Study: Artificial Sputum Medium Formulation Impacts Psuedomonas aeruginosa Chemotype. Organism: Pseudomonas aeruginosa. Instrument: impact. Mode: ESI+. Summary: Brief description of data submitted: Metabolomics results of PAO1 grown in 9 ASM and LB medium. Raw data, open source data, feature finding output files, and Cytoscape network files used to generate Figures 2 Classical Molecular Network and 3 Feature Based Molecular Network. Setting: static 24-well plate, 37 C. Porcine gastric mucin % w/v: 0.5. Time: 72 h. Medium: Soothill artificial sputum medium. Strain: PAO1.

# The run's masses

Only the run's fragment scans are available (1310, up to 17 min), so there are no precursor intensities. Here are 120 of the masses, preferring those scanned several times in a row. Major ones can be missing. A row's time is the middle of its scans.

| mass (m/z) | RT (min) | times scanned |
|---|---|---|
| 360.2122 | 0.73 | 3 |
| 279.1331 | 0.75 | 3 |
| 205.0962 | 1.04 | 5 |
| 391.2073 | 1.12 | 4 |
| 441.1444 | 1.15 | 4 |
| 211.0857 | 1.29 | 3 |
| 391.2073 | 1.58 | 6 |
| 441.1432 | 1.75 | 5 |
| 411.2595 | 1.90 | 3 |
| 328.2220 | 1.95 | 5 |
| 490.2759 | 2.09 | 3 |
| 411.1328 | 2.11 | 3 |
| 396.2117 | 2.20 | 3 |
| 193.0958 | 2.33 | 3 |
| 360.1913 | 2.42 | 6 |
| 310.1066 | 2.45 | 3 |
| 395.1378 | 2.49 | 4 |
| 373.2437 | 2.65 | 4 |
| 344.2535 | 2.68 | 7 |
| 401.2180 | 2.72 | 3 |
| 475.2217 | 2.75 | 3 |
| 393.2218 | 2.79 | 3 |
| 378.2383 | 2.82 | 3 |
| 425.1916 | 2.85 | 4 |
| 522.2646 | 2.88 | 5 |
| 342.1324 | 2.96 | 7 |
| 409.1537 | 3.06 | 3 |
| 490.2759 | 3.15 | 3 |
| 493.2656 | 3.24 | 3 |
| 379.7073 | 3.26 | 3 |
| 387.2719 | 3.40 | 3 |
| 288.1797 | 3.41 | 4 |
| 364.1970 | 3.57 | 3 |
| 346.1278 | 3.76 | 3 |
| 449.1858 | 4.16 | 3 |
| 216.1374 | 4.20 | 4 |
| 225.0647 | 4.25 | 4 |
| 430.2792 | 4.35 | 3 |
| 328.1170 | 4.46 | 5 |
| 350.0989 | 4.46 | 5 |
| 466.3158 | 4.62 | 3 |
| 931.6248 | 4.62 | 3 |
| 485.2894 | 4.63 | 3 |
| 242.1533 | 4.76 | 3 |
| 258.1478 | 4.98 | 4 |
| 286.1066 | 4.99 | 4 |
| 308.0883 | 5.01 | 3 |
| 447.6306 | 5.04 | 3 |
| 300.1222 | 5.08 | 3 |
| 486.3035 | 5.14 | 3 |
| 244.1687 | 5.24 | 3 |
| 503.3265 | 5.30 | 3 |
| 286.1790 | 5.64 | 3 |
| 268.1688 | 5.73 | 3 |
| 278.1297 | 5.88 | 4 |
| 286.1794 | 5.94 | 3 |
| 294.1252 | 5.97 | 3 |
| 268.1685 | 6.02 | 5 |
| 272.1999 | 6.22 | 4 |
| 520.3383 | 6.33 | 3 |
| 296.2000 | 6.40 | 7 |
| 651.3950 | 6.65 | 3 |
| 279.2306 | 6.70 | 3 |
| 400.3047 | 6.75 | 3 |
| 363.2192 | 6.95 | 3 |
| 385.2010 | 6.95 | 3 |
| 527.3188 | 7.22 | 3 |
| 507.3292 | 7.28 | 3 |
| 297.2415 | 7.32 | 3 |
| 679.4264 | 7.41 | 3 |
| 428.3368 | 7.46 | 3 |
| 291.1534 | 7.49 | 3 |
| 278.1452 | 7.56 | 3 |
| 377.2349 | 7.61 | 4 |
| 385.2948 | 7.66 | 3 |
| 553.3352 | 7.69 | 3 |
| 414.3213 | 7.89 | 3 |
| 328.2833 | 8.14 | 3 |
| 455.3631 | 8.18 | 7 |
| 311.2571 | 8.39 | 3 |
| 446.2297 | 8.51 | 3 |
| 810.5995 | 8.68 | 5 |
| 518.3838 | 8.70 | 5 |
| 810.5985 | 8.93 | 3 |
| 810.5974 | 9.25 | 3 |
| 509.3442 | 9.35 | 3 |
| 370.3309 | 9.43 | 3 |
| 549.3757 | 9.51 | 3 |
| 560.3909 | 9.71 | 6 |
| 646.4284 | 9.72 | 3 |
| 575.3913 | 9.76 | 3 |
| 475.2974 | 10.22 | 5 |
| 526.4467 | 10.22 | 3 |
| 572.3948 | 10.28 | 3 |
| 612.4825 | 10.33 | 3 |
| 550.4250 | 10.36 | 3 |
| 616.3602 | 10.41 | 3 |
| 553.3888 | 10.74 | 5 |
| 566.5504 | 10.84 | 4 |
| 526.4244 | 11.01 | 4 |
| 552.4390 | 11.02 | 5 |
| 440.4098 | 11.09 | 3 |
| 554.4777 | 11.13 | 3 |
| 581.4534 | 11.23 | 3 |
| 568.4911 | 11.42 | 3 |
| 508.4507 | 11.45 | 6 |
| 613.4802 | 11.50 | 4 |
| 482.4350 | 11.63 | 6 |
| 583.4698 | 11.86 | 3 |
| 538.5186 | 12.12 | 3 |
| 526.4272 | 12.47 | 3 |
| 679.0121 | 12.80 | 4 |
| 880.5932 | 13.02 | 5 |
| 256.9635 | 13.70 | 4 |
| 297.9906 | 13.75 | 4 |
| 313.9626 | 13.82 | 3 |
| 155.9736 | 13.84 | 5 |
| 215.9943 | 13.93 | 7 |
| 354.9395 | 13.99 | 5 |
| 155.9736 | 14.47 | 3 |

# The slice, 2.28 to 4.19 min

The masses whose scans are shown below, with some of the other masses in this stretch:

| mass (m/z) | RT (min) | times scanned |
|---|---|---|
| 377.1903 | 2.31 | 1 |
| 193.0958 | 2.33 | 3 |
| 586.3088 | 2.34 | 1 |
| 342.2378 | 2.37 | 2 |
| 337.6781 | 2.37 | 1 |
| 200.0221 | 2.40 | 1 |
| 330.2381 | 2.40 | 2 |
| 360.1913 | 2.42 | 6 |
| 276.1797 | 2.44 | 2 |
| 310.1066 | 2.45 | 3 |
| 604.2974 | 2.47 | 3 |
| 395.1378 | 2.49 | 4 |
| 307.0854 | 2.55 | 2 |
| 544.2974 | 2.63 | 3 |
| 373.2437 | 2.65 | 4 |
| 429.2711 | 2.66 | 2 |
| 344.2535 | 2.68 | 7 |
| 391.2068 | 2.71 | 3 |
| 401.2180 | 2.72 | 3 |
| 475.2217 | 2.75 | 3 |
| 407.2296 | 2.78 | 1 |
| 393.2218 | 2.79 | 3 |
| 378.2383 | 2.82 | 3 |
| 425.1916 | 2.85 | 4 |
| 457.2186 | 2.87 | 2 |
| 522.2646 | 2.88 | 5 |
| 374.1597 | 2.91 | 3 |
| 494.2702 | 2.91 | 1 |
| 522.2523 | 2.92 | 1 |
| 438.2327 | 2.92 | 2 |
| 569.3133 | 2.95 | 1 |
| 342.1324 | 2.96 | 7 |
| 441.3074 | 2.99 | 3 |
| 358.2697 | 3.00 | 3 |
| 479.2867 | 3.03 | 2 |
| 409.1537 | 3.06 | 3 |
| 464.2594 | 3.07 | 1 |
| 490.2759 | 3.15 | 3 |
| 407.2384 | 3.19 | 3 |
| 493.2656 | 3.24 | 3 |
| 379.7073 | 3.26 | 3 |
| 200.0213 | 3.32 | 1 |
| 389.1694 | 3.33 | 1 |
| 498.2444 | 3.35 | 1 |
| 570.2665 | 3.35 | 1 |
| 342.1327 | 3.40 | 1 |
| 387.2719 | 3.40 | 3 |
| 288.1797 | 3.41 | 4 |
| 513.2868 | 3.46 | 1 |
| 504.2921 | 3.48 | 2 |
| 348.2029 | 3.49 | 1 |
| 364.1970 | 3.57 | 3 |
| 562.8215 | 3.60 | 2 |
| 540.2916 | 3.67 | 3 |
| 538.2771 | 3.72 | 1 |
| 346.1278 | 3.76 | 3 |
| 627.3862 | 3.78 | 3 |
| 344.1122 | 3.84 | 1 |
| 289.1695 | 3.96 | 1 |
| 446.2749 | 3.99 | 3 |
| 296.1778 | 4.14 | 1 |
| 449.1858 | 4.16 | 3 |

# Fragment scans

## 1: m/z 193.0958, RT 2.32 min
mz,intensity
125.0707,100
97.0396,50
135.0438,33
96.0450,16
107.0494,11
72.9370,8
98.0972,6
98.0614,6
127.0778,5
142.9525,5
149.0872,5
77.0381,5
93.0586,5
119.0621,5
The ion is C10H13N2O2+. Confidence 0.99.
Assigned peaks: m/z 77.0381 C6H5+ (loss of C4H8N2O2) | m/z 96.0450 C5H6NO+ (loss of C5H7NO) | m/z 97.0396 C4H5N2O+ (loss of C6H8O) | m/z 107.0494 C7H7O+ (loss of C3H6N2O) | m/z 125.0707 C6H9N2O+ (loss of C4H4O) | m/z 135.0438 C8H7O2+ (loss of C2H6N2)
Ranked candidates for C10H12N2O2 [M+H]+: Azetidomonamide B, CC=CC(=O)NC1=CC(=O)C2CCN12, p=0.45 | other, p=0.55

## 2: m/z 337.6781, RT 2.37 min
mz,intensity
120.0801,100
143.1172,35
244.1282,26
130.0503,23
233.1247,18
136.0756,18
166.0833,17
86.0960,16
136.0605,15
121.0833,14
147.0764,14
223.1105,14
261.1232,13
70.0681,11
Small ions: 86.0960 C5H12N+.

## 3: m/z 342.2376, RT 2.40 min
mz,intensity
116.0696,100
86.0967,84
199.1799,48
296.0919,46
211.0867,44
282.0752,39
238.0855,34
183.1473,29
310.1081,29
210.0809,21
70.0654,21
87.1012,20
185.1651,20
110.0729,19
C17H32N3O4+; most likely C17H31N3O4 as [M+H]+. No structure assigned. Confidence 0.73.
Assigned peaks: m/z 70.0654 C4H8N+ | m/z 86.0967 C5H12N+ | m/z 116.0696 C5H10NO2+ | m/z 183.1473 C10H19N2O+ (loss of C7H13NO3) | m/z 185.1651 C10H21N2O+ (loss of C7H11NO3) | m/z 199.1799 C11H23N2O+ (loss of C6H9NO3)
Ranked candidates for C17H31N3O4 [M+H]+: Ile-Ile-Pro, CCC(C)C(N)C(=O)NC(C(=O)N1CCCC1C(=O)O)C(C)CC, p=0.19 | Leu-Leu-Pro, CC(C)CC(N)C(=O)NC(CC(C)C)C(=O)N1CCCC1C(=O)O, p=0.18 | Ile-Leu-Pro, CCC(C)C(N)C(=O)NC(CC(C)C)C(=O)N1CCCC1C(=O)O, p=0.15 | Leu-Ile-Pro, CCC(C)C(NC(=O)C(N)CC(C)C)C(=O)N1CCCC1C(=O)O, p=0.14 | other, p=0.34

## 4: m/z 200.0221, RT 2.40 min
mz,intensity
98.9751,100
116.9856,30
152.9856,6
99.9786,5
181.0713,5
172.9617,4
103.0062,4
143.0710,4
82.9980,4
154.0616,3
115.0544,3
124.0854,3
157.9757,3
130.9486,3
Reads as inorganic or metal-containing ion. Confidence 0.80.

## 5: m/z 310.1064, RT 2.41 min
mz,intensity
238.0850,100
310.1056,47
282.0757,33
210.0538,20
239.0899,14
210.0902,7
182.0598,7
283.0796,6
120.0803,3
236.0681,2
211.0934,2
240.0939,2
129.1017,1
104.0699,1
Ion formula probably C18H16NO4+. Confidence 0.58.
Assigned peaks: m/z 182.0598 C12H8NO+ (loss of C6H8O3) | m/z 210.0538 C13H8NO2+ (loss of C5H8O2) | m/z 210.0902 C14H12NO+ (loss of C4H4O3) | m/z 238.0850 C15H12NO2+ (loss of C3H4O2) | m/z 282.0757 C16H12NO4+ (loss of C2H4) | m/z 310.1056 precursor

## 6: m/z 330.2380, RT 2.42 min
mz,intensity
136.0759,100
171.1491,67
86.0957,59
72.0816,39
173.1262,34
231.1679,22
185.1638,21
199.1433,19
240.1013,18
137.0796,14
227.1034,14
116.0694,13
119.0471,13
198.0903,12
C16H32N3O4+; most likely C16H31N3O4 as [M+H]+. No structure assigned. Confidence 0.93.
Assigned peaks: m/z 72.0816 C4H10N+ | m/z 86.0957 C5H12N+ | m/z 116.0694 C5H10NO2+ | m/z 136.0759 C8H10NO+ | m/z 171.1491 C9H19N2O+ (loss of C7H13NO3) | m/z 185.1638 C10H21N2O+ (loss of C6H11NO3) | m/z 199.1433 C10H19N2O2+ (loss of C6H13NO2) | m/z 231.1679 C11H23N2O3+ (loss of C5H9NO)

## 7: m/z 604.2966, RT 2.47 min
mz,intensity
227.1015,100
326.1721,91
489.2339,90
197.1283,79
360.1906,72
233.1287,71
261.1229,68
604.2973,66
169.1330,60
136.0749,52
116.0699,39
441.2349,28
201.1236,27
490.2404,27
[M+H]+ of C29H41N5O9; probably beta-casochemotide-1, CC(C)C(NC(=O)C1CCCN1C(=O)C(N)Cc1ccc(O)cc1)C(=O)NC(CCC(=O)O)C(=O)N1CCCC1C(=O)O or a near isomer. Confidence 0.72. Class: Polypeptides.
Assigned peaks: m/z 116.0699 C5H10NO2+ | m/z 136.0749 C8H10NO+ | m/z 169.1330 C9H17N2O+ | m/z 197.1283 C10H17N2O2+ | m/z 201.1236 C9H17N2O3+ | m/z 227.1015 C10H15N2O4+ | m/z 233.1287 C13H17N2O2+ | m/z 261.1229 C14H17N2O3+ | m/z 360.1906 C19H26N3O4+ | m/z 489.2339 C24H33N4O7+ (loss of C5H9NO2) | m/z 604.2973 precursor

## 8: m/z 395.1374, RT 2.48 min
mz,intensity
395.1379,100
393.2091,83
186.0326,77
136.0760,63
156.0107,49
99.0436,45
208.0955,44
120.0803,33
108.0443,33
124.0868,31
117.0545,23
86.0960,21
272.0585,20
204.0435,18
Ion formula probably C17H23N4O5S+. Confidence 0.56.
Assigned peaks: m/z 86.0960 C5H12N+ | m/z 99.0436 C5H7O2+ | m/z 108.0443 C6H6NO+ | m/z 117.0545 C5H9O3+ | m/z 120.0803 C8H10N+ | m/z 124.0868 C6H10N3+ | m/z 136.0760 C8H10NO+ | m/z 156.0107 C6H6NO2S+ | m/z 208.0955 C11H14NO3+ (loss of C6H9N3O2S) | m/z 272.0585 C11H14NO5S+ (loss of C6H9N3) | m/z 395.1379 precursor

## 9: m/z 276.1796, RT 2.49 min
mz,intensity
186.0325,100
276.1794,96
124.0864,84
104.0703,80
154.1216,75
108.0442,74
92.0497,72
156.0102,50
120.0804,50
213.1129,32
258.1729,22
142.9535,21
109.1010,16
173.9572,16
Ion formula probably C13H26NO5+. Confidence 0.50.
Assigned peaks: m/z 92.0497 C6H6N+ | m/z 104.0703 C4H10NO2+ (loss of C9H16O3) | m/z 108.0442 C6H6NO+ | m/z 109.1010 C8H13+ (loss of C5H13NO5) | m/z 120.0804 C8H10N+ | m/z 154.1216 C9H16NO+ (loss of C4H10O4) | m/z 213.1129 C11H17O4+ | m/z 276.1794 precursor

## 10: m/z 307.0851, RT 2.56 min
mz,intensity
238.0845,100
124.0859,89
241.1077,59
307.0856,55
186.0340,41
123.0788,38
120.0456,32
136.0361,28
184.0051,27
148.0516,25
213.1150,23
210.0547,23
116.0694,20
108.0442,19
Tentatively Cc1cc(C)nc(NS(=O)(=O)c2ccc(NC=O)cc2)n1 (C13H14N4O3S, [M+H]+). Confidence 0.53. Class: Benzene and substituted derivatives.
Assigned peaks: m/z 108.0442 C6H6NO+ (loss of C7H9N3O2S) | m/z 116.0694 C5H10NO2+ (loss of C8H5N3OS) | m/z 124.0859 C6H10N3+ (loss of C7H5NO3S) | m/z 184.0051 C7H6NO3S+ (loss of C6H9N3) | m/z 241.1077 C13H13N4O+ (loss of H2O2S) | m/z 307.0856 precursor
Ranked candidates for C13H14N4O3S [M+H]+: Cc1cc(C)nc(NS(=O)(=O)c2ccc(NC=O)cc2)n1, p=0.53 | formylsulfamethin, Cc1cc(NS(=O)(=O)c2ccc(NC=O)cc2)nc(C)n1, p=0.03 | other, p=0.44

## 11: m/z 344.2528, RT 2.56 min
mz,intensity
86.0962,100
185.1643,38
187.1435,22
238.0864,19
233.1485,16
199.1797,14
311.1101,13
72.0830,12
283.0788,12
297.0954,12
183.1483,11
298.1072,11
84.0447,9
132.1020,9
Tentatively Val-Ile-Ile, CCC(C)C(NC(=O)C(NC(=O)C(N)C(C)C)C(C)CC)C(=O)O or a related isomer (C17H33N3O4, [M+H]+). Confidence 0.50.
Assigned peaks: m/z 84.0447 C4H6NO+ | m/z 86.0962 C5H12N+ | m/z 132.1020 C6H14NO2+ | m/z 183.1483 C10H19N2O+ (loss of C7H15NO3) | m/z 185.1643 C10H21N2O+ (loss of C7H13NO3) | m/z 187.1435 C9H19N2O2+ (loss of C8H15NO2) | m/z 199.1797 C11H23N2O+ (loss of C6H11NO3) | m/z 233.1485 C10H21N2O4+ (loss of C7H13N)

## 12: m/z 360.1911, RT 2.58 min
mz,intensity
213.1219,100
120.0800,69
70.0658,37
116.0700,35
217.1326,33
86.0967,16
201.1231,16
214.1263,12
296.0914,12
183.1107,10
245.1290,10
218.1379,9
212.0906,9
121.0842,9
[M+H]+ of C19H25N3O4; probably Phe-Pro-Pro, NC(Cc1ccccc1)C(=O)N1CCCC1C(=O)N1CCCC1C(=O)O or a near isomer. Confidence 0.71. Class: Polypeptides.
Assigned peaks: m/z 70.0658 C4H8N+ | m/z 86.0967 C5H12N+ | m/z 116.0700 C5H10NO2+ | m/z 120.0800 C8H10N+ | m/z 183.1107 C9H15N2O2+ (loss of C10H11NO2) | m/z 201.1231 C9H17N2O3+ (loss of C10H9NO) | m/z 212.0906 C10H14NO4+ (loss of C9H12N2) | m/z 213.1219 C10H17N2O3+ (loss of C9H9NO) | m/z 217.1326 C13H17N2O+ (loss of C6H9NO3) | m/z 245.1290 C14H17N2O2+ (loss of C5H9NO2)

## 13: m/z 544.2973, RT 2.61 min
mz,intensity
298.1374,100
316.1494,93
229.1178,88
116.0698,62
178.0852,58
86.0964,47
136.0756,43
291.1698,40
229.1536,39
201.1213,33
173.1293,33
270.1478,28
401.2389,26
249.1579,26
C24H42N5O9+; most likely C24H41N5O9 as [M+H]+. No structure assigned. Confidence 0.92. Class: Polypeptides.
Assigned peaks: m/z 86.0964 C5H12N+ | m/z 116.0698 C5H10NO2+ | m/z 136.0756 C8H10NO+ | m/z 173.1293 C8H17N2O2+ | m/z 178.0852 C10H12NO2+ | m/z 229.1178 C10H17N2O4+ | m/z 229.1536 C11H21N2O3+ | m/z 249.1579 C14H21N2O2+ | m/z 270.1478 C17H20NO2+ | m/z 291.1698 C16H23N2O3+ | m/z 316.1494 C13H22N3O6+
Ranked candidates for C24H41N5O9 [M+H]+: CCC(C)C(NC(=O)C(CC(=O)O)NC(=O)C(CO)NC(=O)C(N)CC(C)C)C(=O)N1CCCC1C(=O)O (in silico), p=0.08 | CCC(C)C(NC(=O)C(N)CC(=O)O)C(=O)NC(CO)C(=O)NC(C(=O)N1CCCC1C(=O)O)C(C)CC (in silico), p=0.03 | other, p=0.89

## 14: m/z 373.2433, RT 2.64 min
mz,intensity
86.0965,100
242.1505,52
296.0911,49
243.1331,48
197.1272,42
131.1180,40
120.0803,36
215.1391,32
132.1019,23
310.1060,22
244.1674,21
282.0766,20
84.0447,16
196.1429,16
Ion formula probably C17H33N4O5+. Confidence 0.56.
Assigned peaks: m/z 84.0447 C4H6NO+ | m/z 86.0965 C5H12N+ | m/z 120.0803 C8H10N+ | m/z 131.1180 C6H15N2O+ | m/z 132.1019 C6H14NO2+ | m/z 196.1429 C10H18N3O+ (loss of C7H15NO4) | m/z 197.1272 C10H17N2O2+ (loss of C7H16N2O3) | m/z 215.1391 C10H19N2O3+ (loss of C7H14N2O2) | m/z 243.1331 C11H19N2O4+ (loss of C6H14N2O)

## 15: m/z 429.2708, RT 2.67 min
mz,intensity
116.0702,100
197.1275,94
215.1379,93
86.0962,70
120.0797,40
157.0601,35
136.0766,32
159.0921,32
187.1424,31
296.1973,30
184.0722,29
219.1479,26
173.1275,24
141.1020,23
The ion is C20H37N4O6+. Confidence 0.92.
Assigned peaks: m/z 86.0962 C5H12N+ | m/z 116.0702 C5H10NO2+ | m/z 120.0797 C8H10N+ | m/z 136.0766 C8H10NO+ | m/z 141.1020 C7H13N2O+ | m/z 157.0601 C6H9N2O3+ | m/z 159.0921 C10H11N2+ | m/z 173.1275 C8H17N2O2+ | m/z 187.1424 C9H19N2O2+ | m/z 197.1275 C10H17N2O2+ | m/z 215.1379 C10H19N2O3+ | m/z 219.1479 C13H19N2O+ | m/z 296.1973 C15H26N3O3+ (loss of C5H11NO3)

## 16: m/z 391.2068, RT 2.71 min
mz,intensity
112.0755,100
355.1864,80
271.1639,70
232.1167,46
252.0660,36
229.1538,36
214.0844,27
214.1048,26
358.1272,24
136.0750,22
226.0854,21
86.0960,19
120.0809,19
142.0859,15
C17H31N2O8+; most likely C17H30N2O8 as [M+H]+. No structure assigned. Confidence 0.89. Class: Carboxylic acids and derivatives. This scan alone may not settle the call.
Assigned peaks: m/z 86.0960 C5H12N+ | m/z 112.0755 C6H10NO+ | m/z 120.0809 C8H10N+ | m/z 136.0750 C8H10NO+ | m/z 142.0859 C7H12NO2+ | m/z 214.0844 C13H12NO2+ | m/z 214.1048 C10H16NO4+ (loss of C7H15NO4) | m/z 229.1538 C11H21N2O3+ (loss of C6H10O5) | m/z 232.1167 C10H18NO5+ (loss of C7H13NO3) | m/z 271.1639 C13H23N2O4+ (loss of C4H8O4) | m/z 355.1864 C17H27N2O6+ (loss of 2 H2O)

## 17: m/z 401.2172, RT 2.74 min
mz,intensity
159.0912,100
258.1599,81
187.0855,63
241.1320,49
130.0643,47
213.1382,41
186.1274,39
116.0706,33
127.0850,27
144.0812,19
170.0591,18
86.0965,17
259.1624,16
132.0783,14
[M+H]+ of C21H28N4O4; probably CC(C)C(NC(=O)C(N)Cc1c[nH]c2ccccc12)C(=O)N1CCCC1C(=O)O or a near isomer. Confidence 0.73. Class: Carboxylic acids and derivatives.
Assigned peaks: m/z 86.0965 C5H12N+ | m/z 116.0706 C5H10NO2+ | m/z 127.0850 C6H11N2O+ | m/z 130.0643 C9H8N+ | m/z 144.0812 C10H10N+ | m/z 159.0912 C10H11N2+ | m/z 170.0591 C11H8NO+ | m/z 186.1274 C13H16N+ | m/z 187.0855 C11H11N2O+ | m/z 213.1382 C14H17N2+ (loss of C7H12N2O4) | m/z 241.1320 C15H17N2O+ (loss of C6H12N2O3) | m/z 258.1599 C15H20N3O+ (loss of C6H9NO3)

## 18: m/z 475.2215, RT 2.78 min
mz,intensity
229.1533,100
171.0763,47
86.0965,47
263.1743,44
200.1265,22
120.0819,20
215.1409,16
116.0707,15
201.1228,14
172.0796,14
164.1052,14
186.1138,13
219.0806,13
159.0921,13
C20H35N4O7S+; most likely C20H34N4O7S as [M+H]+. No structure assigned. This scan alone may not settle the call. Confidence 0.87.
Assigned peaks: m/z 86.0965 C5H12N+ | m/z 116.0707 C5H10NO2+ | m/z 120.0819 C8H10N+ | m/z 159.0921 C10H11N2+ | m/z 171.0763 C7H11N2O3+ | m/z 200.1265 C10H18NO3+ | m/z 201.1228 C9H17N2O3+ | m/z 229.1533 C11H21N2O3+ | m/z 263.1743 C15H23N2O2+

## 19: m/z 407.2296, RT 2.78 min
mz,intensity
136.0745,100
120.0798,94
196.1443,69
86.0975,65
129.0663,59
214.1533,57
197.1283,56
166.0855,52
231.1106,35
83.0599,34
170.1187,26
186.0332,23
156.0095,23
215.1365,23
Tentatively Gln-Leu-Phe, CC(C)CC(NC(=O)C(N)CCC(N)=O)C(=O)NC(Cc1ccccc1)C(=O)O or a related isomer (C20H30N4O5, [M+H]+). Confidence 0.51. Class: Polypeptides. This scan alone may not settle the call.
Assigned peaks: m/z 83.0599 C4H7N2+ | m/z 86.0975 C5H12N+ | m/z 120.0798 C8H10N+ | m/z 129.0663 C5H9N2O2+ | m/z 136.0745 C8H10NO+ | m/z 166.0855 C9H12NO2+ | m/z 196.1443 C10H18N3O+ | m/z 197.1283 C10H17N2O2+ | m/z 214.1533 C10H20N3O2+ (loss of C10H11NO3) | m/z 215.1365 C10H19N2O3+ (loss of C10H12N2O2) | m/z 231.1106 C13H15N2O2+ (loss of C7H16N2O3)
Ranked candidates for C20H30N4O5 [M+H]+: Gln-Leu-Phe, CC(C)CC(NC(=O)C(N)CCC(N)=O)C(=O)NC(Cc1ccccc1)C(=O)O, p=0.35 | Gln-Ile-Phe, CCC(C)C(NC(=O)C(N)CCC(N)=O)C(=O)NC(Cc1ccccc1)C(=O)O, p=0.09 | other, p=0.56

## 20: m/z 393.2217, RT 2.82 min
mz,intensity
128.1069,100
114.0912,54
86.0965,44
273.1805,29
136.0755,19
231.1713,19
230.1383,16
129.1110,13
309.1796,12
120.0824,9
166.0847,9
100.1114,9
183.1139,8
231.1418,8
C17H33N2O8+; most likely C17H32N2O8 as [M+H]+. No structure assigned. This scan alone may not settle the call. Confidence 0.81.
Assigned peaks: m/z 86.0965 C5H12N+ | m/z 100.1114 C6H14N+ | m/z 114.0912 C6H12NO+ | m/z 128.1069 C7H14NO+ | m/z 136.0755 C8H10NO+ | m/z 166.0847 C9H12NO2+ | m/z 183.1139 C9H15N2O2+ | m/z 230.1383 C11H20NO4+ (loss of C6H13NO4) | m/z 231.1713 C11H23N2O3+ (loss of C6H10O5) | m/z 273.1805 C13H25N2O4+ (loss of C4H8O4) | m/z 309.1796 C16H25N2O4+

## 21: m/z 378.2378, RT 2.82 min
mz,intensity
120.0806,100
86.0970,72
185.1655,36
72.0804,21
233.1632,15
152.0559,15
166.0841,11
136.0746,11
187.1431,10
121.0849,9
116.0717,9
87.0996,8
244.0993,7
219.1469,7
C20H32N3O4+; most likely C20H31N3O4 as [M+H]+. No structure assigned. Confidence 0.92. Class: Polypeptides.
Assigned peaks: m/z 72.0804 C4H10N+ | m/z 86.0970 C5H12N+ | m/z 116.0717 C5H10NO2+ | m/z 120.0806 C8H10N+ | m/z 136.0746 C8H10NO+ | m/z 185.1655 C10H21N2O+ (loss of C10H11NO3) | m/z 187.1431 C9H19N2O2+ (loss of C11H13NO2) | m/z 219.1469 C13H19N2O+ (loss of C7H13NO3) | m/z 233.1632 C14H21N2O+ (loss of C6H11NO3)
Ranked candidates for C20H31N3O4 [M+H]+: Val-Leu-Phe, CC(C)CC(NC(=O)C(N)C(C)C)C(=O)NC(Cc1ccccc1)C(=O)O, p=0.19 | Val-Ile-Phe, CCC(C)C(NC(=O)C(N)C(C)C)C(=O)NC(Cc1ccccc1)C(=O)O, p=0.08 | other, p=0.73

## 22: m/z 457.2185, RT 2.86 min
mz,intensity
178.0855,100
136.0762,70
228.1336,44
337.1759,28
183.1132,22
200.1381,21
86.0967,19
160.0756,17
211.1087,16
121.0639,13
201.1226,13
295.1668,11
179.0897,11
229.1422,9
C21H33N2O9+; most likely C21H32N2O9 as [M+H]+. No structure assigned. This scan alone may not settle the call. Confidence 0.70.
Assigned peaks: m/z 86.0967 C5H12N+ | m/z 121.0639 C8H9O+ | m/z 136.0762 C8H10NO+ | m/z 160.0756 C10H10NO+ | m/z 178.0855 C10H12NO2+ | m/z 183.1132 C9H15N2O2+ | m/z 201.1226 C9H17N2O3+ | m/z 211.1087 C10H15N2O3+ | m/z 229.1422 C12H21O4+ | m/z 337.1759 C17H25N2O5+ (loss of C4H8O4)

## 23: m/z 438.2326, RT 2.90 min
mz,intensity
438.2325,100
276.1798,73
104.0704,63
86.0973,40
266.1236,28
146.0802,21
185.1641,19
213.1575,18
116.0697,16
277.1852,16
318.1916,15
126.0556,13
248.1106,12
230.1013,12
Losses from the precursor: C6H10O5 to 276.1798. Small ions: 146.0802 C6H12NO3+, 126.0556 C6H8NO2+, 116.0697 C5H10NO2+, 104.0704 C4H10NO2+, 86.0973 C5H12N+.

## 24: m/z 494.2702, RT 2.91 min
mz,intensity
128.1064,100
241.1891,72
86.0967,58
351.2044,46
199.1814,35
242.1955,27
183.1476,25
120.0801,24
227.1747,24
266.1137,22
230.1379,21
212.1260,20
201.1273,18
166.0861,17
Ion formula probably C21H40N3O10+. This scan alone may not settle the call. Confidence 0.75.
Assigned peaks: m/z 86.0967 C5H12N+ | m/z 120.0801 C8H10N+ | m/z 128.1064 C7H14NO+ | m/z 166.0861 C9H12NO2+ | m/z 183.1476 C10H19N2O+ | m/z 199.1814 C11H23N2O+ | m/z 201.1273 C14H17O+ | m/z 212.1260 C11H18NO3+ | m/z 227.1747 C12H23N2O2+ | m/z 230.1379 C11H20NO4+ | m/z 241.1891 C13H25N2O2+ | m/z 266.1137 C12H16N3O4+

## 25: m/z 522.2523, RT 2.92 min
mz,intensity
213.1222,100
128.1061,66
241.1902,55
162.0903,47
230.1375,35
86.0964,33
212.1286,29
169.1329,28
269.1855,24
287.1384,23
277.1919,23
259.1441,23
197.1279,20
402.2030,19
Small ions: 86.0964 C5H12N+.

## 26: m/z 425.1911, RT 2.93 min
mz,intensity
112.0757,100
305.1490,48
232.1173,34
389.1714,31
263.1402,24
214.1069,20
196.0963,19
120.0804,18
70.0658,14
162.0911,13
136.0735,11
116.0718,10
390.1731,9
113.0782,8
C20H29N2O8+; most likely C20H28N2O8 as [M+H]+. No structure assigned. Confidence 0.73. Class: Carboxylic acids and derivatives.
Assigned peaks: m/z 70.0658 C4H8N+ | m/z 112.0757 C6H10NO+ | m/z 116.0718 C5H10NO2+ | m/z 120.0804 C8H10N+ | m/z 162.0911 C10H12NO+ | m/z 196.0963 C10H14NO3+ | m/z 214.1069 C10H16NO4+ | m/z 232.1173 C10H18NO5+ (loss of C10H11NO3) | m/z 263.1402 C14H19N2O3+ (loss of C6H10O5) | m/z 305.1490 C16H21N2O4+ (loss of C4H8O4) | m/z 389.1714 C20H25N2O6+ (loss of 2 H2O)
Ranked candidates for C20H28N2O8 [M+H]+: O=C(O)C(Cc1ccccc1)NC(=O)C1CCCN1CC1(O)OC(CO)C(O)C1O (in silico), p=0.09 | O=C(O)C(Cc1ccccc1)NC(=O)C1CCCN1CC(=O)C(O)C(O)C(O)CO (in silico), p=0.06 | other, p=0.85

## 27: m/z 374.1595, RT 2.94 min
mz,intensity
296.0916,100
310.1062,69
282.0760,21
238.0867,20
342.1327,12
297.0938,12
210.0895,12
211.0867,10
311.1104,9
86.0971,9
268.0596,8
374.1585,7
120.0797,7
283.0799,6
C20H24NO6+; most likely C20H23NO6 as [M+H]+. No structure assigned. Confidence 0.91.
Assigned peaks: m/z 86.0971 C5H12N+ | m/z 120.0797 C8H10N+ | m/z 210.0895 C14H12NO+ (loss of C6H12O5) | m/z 238.0867 C15H12NO2+ (loss of C5H12O4) | m/z 296.0916 C17H14NO4+ | m/z 310.1062 C18H16NO4+ | m/z 342.1327 C19H20NO5+ (loss of CH4O) | m/z 374.1585 precursor

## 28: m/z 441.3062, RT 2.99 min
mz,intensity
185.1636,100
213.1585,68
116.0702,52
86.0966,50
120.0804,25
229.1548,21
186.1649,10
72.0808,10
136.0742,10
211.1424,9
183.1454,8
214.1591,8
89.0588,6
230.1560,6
C22H41N4O5+; most likely C22H40N4O5 as [M+H]+. No structure assigned. Confidence 0.95.
Assigned peaks: m/z 72.0808 C4H10N+ | m/z 86.0966 C5H12N+ | m/z 116.0702 C5H10NO2+ | m/z 120.0804 C8H10N+ | m/z 136.0742 C8H10NO+ | m/z 185.1636 C10H21N2O+ | m/z 211.1424 C11H19N2O2+ | m/z 213.1585 C11H21N2O2+ | m/z 229.1548 C11H21N2O3+

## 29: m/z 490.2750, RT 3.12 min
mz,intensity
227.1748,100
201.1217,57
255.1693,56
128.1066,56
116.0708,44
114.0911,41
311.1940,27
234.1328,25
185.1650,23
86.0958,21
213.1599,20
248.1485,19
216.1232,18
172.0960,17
C22H40N3O9+; most likely C22H39N3O9 as [M+H]+. No structure assigned. Confidence 0.78. Class: Carboxylic acids and derivatives. This scan alone may not settle the call.
Assigned peaks: m/z 86.0958 C5H12N+ | m/z 114.0911 C6H12NO+ | m/z 116.0708 C5H10NO2+ | m/z 128.1066 C7H14NO+ | m/z 172.0960 C8H14NO3+ | m/z 185.1650 C10H21N2O+ | m/z 201.1217 C9H17N2O3+ | m/z 213.1599 C11H21N2O2+ | m/z 216.1232 C10H18NO4+ | m/z 227.1748 C12H23N2O2+ | m/z 234.1328 C10H20NO5+ | m/z 248.1485 C11H22NO5+ | m/z 255.1693 C13H23N2O3+ | m/z 311.1940 C16H27N2O4+ (loss of C6H13NO5)

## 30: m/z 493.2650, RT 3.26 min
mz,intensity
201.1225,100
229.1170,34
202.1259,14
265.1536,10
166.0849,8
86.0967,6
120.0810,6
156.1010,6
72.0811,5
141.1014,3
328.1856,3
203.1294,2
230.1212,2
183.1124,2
The ion is C24H37N4O7+. Confidence 0.94. Class: Polypeptides.
Assigned peaks: m/z 72.0811 C4H10N+ | m/z 86.0967 C5H12N+ | m/z 120.0810 C8H10N+ | m/z 156.1010 C8H14NO2+ | m/z 166.0849 C9H12NO2+ | m/z 201.1225 C9H17N2O3+ | m/z 229.1170 C10H17N2O4+ | m/z 265.1536 C14H21N2O3+

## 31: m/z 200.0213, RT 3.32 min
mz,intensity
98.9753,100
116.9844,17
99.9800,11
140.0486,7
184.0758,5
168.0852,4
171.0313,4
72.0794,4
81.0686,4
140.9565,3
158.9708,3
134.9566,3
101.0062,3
Reads as inorganic or metal-containing ion. Confidence 0.80.

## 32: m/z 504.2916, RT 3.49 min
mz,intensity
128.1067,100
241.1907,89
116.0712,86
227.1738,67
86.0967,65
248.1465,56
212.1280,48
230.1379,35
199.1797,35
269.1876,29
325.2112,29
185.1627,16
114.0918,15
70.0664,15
Ion formula probably C23H42N3O9+. This scan alone may not settle the call. Confidence 0.75.
Assigned peaks: m/z 70.0664 C4H8N+ | m/z 86.0967 C5H12N+ | m/z 114.0918 C6H12NO+ | m/z 116.0712 C5H10NO2+ | m/z 128.1067 C7H14NO+ | m/z 185.1627 C10H21N2O+ | m/z 199.1797 C11H23N2O+ | m/z 212.1280 C11H18NO3+ | m/z 227.1738 C12H23N2O2+ | m/z 230.1379 C11H20NO4+ | m/z 241.1907 C13H25N2O2+ | m/z 248.1465 C11H22NO5+ | m/z 325.2112 C17H29N2O4+ (loss of C6H13NO5)

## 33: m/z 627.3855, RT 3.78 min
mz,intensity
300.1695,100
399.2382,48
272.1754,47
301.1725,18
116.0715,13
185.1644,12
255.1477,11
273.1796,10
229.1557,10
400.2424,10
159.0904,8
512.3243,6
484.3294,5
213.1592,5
C33H51N6O6+; most likely C33H50N6O6 as [M+H]+. No structure assigned. Confidence 0.93. Class: Polypeptides.
Assigned peaks: m/z 116.0715 C5H10NO2+ | m/z 159.0904 C10H11N2+ | m/z 185.1644 C10H21N2O+ | m/z 213.1592 C11H21N2O2+ | m/z 229.1557 C11H21N2O3+ | m/z 255.1477 C16H19N2O+ | m/z 272.1754 C16H22N3O+ | m/z 300.1695 C17H22N3O2+ | m/z 399.2382 C22H31N4O3+

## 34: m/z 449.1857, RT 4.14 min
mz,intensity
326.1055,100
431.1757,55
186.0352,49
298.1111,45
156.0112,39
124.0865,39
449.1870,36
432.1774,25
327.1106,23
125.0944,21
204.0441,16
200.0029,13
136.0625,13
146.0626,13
C21H29N4O5S+; most likely C21H28N4O5S as [M+H]+. No structure assigned. Confidence 0.90. Class: Benzene and substituted derivatives.
Assigned peaks: m/z 124.0865 C6H10N3+ | m/z 146.0626 C6H12NOS+ | m/z 156.0112 C6H6NO2S+ | m/z 186.0352 C11H8NS+ | m/z 298.1111 C14H20NO4S+ (loss of C7H9N3O) | m/z 326.1055 C15H20NO5S+ (loss of C6H9N3) | m/z 431.1757 C21H27N4O4S+ (loss of H2O) | m/z 449.1870 precursor
Ranked candidates for C21H28N4O5S [M+H]+: Cc1cc(C)nc(NS(=O)(=O)c2ccc(NC(=O)CCCCCCCC(=O)O)cc2)n1 (in silico), p=0.20 | other, p=0.80

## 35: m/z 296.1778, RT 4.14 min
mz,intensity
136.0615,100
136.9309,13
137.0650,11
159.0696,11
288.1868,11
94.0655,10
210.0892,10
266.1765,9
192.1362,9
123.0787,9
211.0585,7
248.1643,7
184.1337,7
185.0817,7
Small ions: 94.0655 C6H8N+.

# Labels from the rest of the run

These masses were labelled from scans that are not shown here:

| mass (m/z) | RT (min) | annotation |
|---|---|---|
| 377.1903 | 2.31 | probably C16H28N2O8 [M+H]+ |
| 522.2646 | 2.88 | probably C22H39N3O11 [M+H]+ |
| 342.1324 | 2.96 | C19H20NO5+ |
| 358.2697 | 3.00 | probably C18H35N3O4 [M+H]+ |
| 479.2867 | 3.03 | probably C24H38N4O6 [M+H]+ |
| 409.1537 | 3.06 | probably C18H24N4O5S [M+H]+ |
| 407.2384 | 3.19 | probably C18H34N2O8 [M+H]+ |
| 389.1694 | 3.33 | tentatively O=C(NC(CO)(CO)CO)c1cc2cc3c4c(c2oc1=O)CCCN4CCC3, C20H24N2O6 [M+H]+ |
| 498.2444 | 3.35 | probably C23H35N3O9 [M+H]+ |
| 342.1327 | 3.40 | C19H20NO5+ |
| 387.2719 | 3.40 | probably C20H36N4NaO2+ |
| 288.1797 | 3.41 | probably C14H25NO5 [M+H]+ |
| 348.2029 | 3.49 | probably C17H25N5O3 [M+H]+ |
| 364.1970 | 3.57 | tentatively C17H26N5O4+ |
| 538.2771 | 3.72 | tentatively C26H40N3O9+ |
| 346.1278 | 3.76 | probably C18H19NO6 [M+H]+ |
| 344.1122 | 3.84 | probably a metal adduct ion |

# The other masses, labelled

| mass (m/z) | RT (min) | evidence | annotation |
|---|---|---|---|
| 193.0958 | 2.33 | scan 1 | C10H13N2O2+ |
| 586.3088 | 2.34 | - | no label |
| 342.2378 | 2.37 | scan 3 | probably C17H31N3O4 [M+H]+ |
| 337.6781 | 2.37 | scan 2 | no label |
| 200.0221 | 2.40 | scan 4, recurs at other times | probably an inorganic or metal-containing ion (perhaps background, or a peak's tail) |
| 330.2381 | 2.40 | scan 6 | probably C16H31N3O4 [M+H]+ |
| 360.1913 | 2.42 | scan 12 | likely Phe-Pro-Pro or an isomer, C19H25N3O4 [M+H]+ |
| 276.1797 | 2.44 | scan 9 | tentatively C13H26NO5+ |
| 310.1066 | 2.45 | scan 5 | tentatively C18H16NO4+ |
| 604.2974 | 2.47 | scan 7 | likely beta-casochemotide-1 or an isomer, C29H41N5O9 [M+H]+ |
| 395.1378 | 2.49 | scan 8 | tentatively C17H23N4O5S+ |
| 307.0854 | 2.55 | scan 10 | tentatively Cc1cc(C)nc(NS(=O)(=O)c2ccc(NC=O)cc2)n1, C13H14N4O3S [M+H]+ |
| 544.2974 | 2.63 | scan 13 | probably C24H41N5O9 [M+H]+ |
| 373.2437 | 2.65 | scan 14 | tentatively C17H33N4O5+ |
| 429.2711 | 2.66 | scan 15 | C20H37N4O6+ |
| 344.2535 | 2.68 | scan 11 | tentatively Val-Ile-Ile or an isomer, C17H33N3O4 [M+H]+ |
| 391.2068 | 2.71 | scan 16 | probably C17H30N2O8 [M+H]+ |
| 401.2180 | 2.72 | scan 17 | likely CC(C)C(NC(=O)C(N)Cc1c[nH]c2ccccc12)C(=O)N1CCCC1C(=O)O or an isomer, C21H28N4O4 [M+H]+ |
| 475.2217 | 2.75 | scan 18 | probably C20H34N4O7S [M+H]+ |
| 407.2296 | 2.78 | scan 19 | tentatively Gln-Leu-Phe or an isomer, C20H30N4O5 [M+H]+ |
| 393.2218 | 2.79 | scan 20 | probably C17H32N2O8 [M+H]+ |
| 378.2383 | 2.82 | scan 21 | probably C20H31N3O4 [M+H]+ |
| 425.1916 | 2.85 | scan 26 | probably C20H28N2O8 [M+H]+ |
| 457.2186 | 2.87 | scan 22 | probably C21H32N2O9 [M+H]+ |
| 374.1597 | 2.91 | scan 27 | probably C20H23NO6 [M+H]+ |
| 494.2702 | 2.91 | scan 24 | tentatively C21H40N3O10+ |
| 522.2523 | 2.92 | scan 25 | no label |
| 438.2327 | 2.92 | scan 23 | no label |
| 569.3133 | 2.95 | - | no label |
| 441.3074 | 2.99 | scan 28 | probably C22H40N4O5 [M+H]+ |
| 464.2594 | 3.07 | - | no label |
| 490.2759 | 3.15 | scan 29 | probably C22H39N3O9 [M+H]+ |
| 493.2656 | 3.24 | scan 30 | C24H37N4O7+ |
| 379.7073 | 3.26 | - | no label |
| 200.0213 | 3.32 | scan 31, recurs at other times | probably an inorganic or metal-containing ion (perhaps background, or a peak's tail) |
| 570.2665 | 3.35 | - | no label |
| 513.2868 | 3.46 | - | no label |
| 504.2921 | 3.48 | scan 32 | tentatively C23H42N3O9+ |
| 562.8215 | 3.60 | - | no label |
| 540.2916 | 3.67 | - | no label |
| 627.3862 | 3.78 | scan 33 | probably C33H50N6O6 [M+H]+ |
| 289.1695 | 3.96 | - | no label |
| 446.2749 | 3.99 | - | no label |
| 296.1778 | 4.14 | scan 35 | no label |
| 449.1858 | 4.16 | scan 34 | probably C21H28N4O5S [M+H]+ |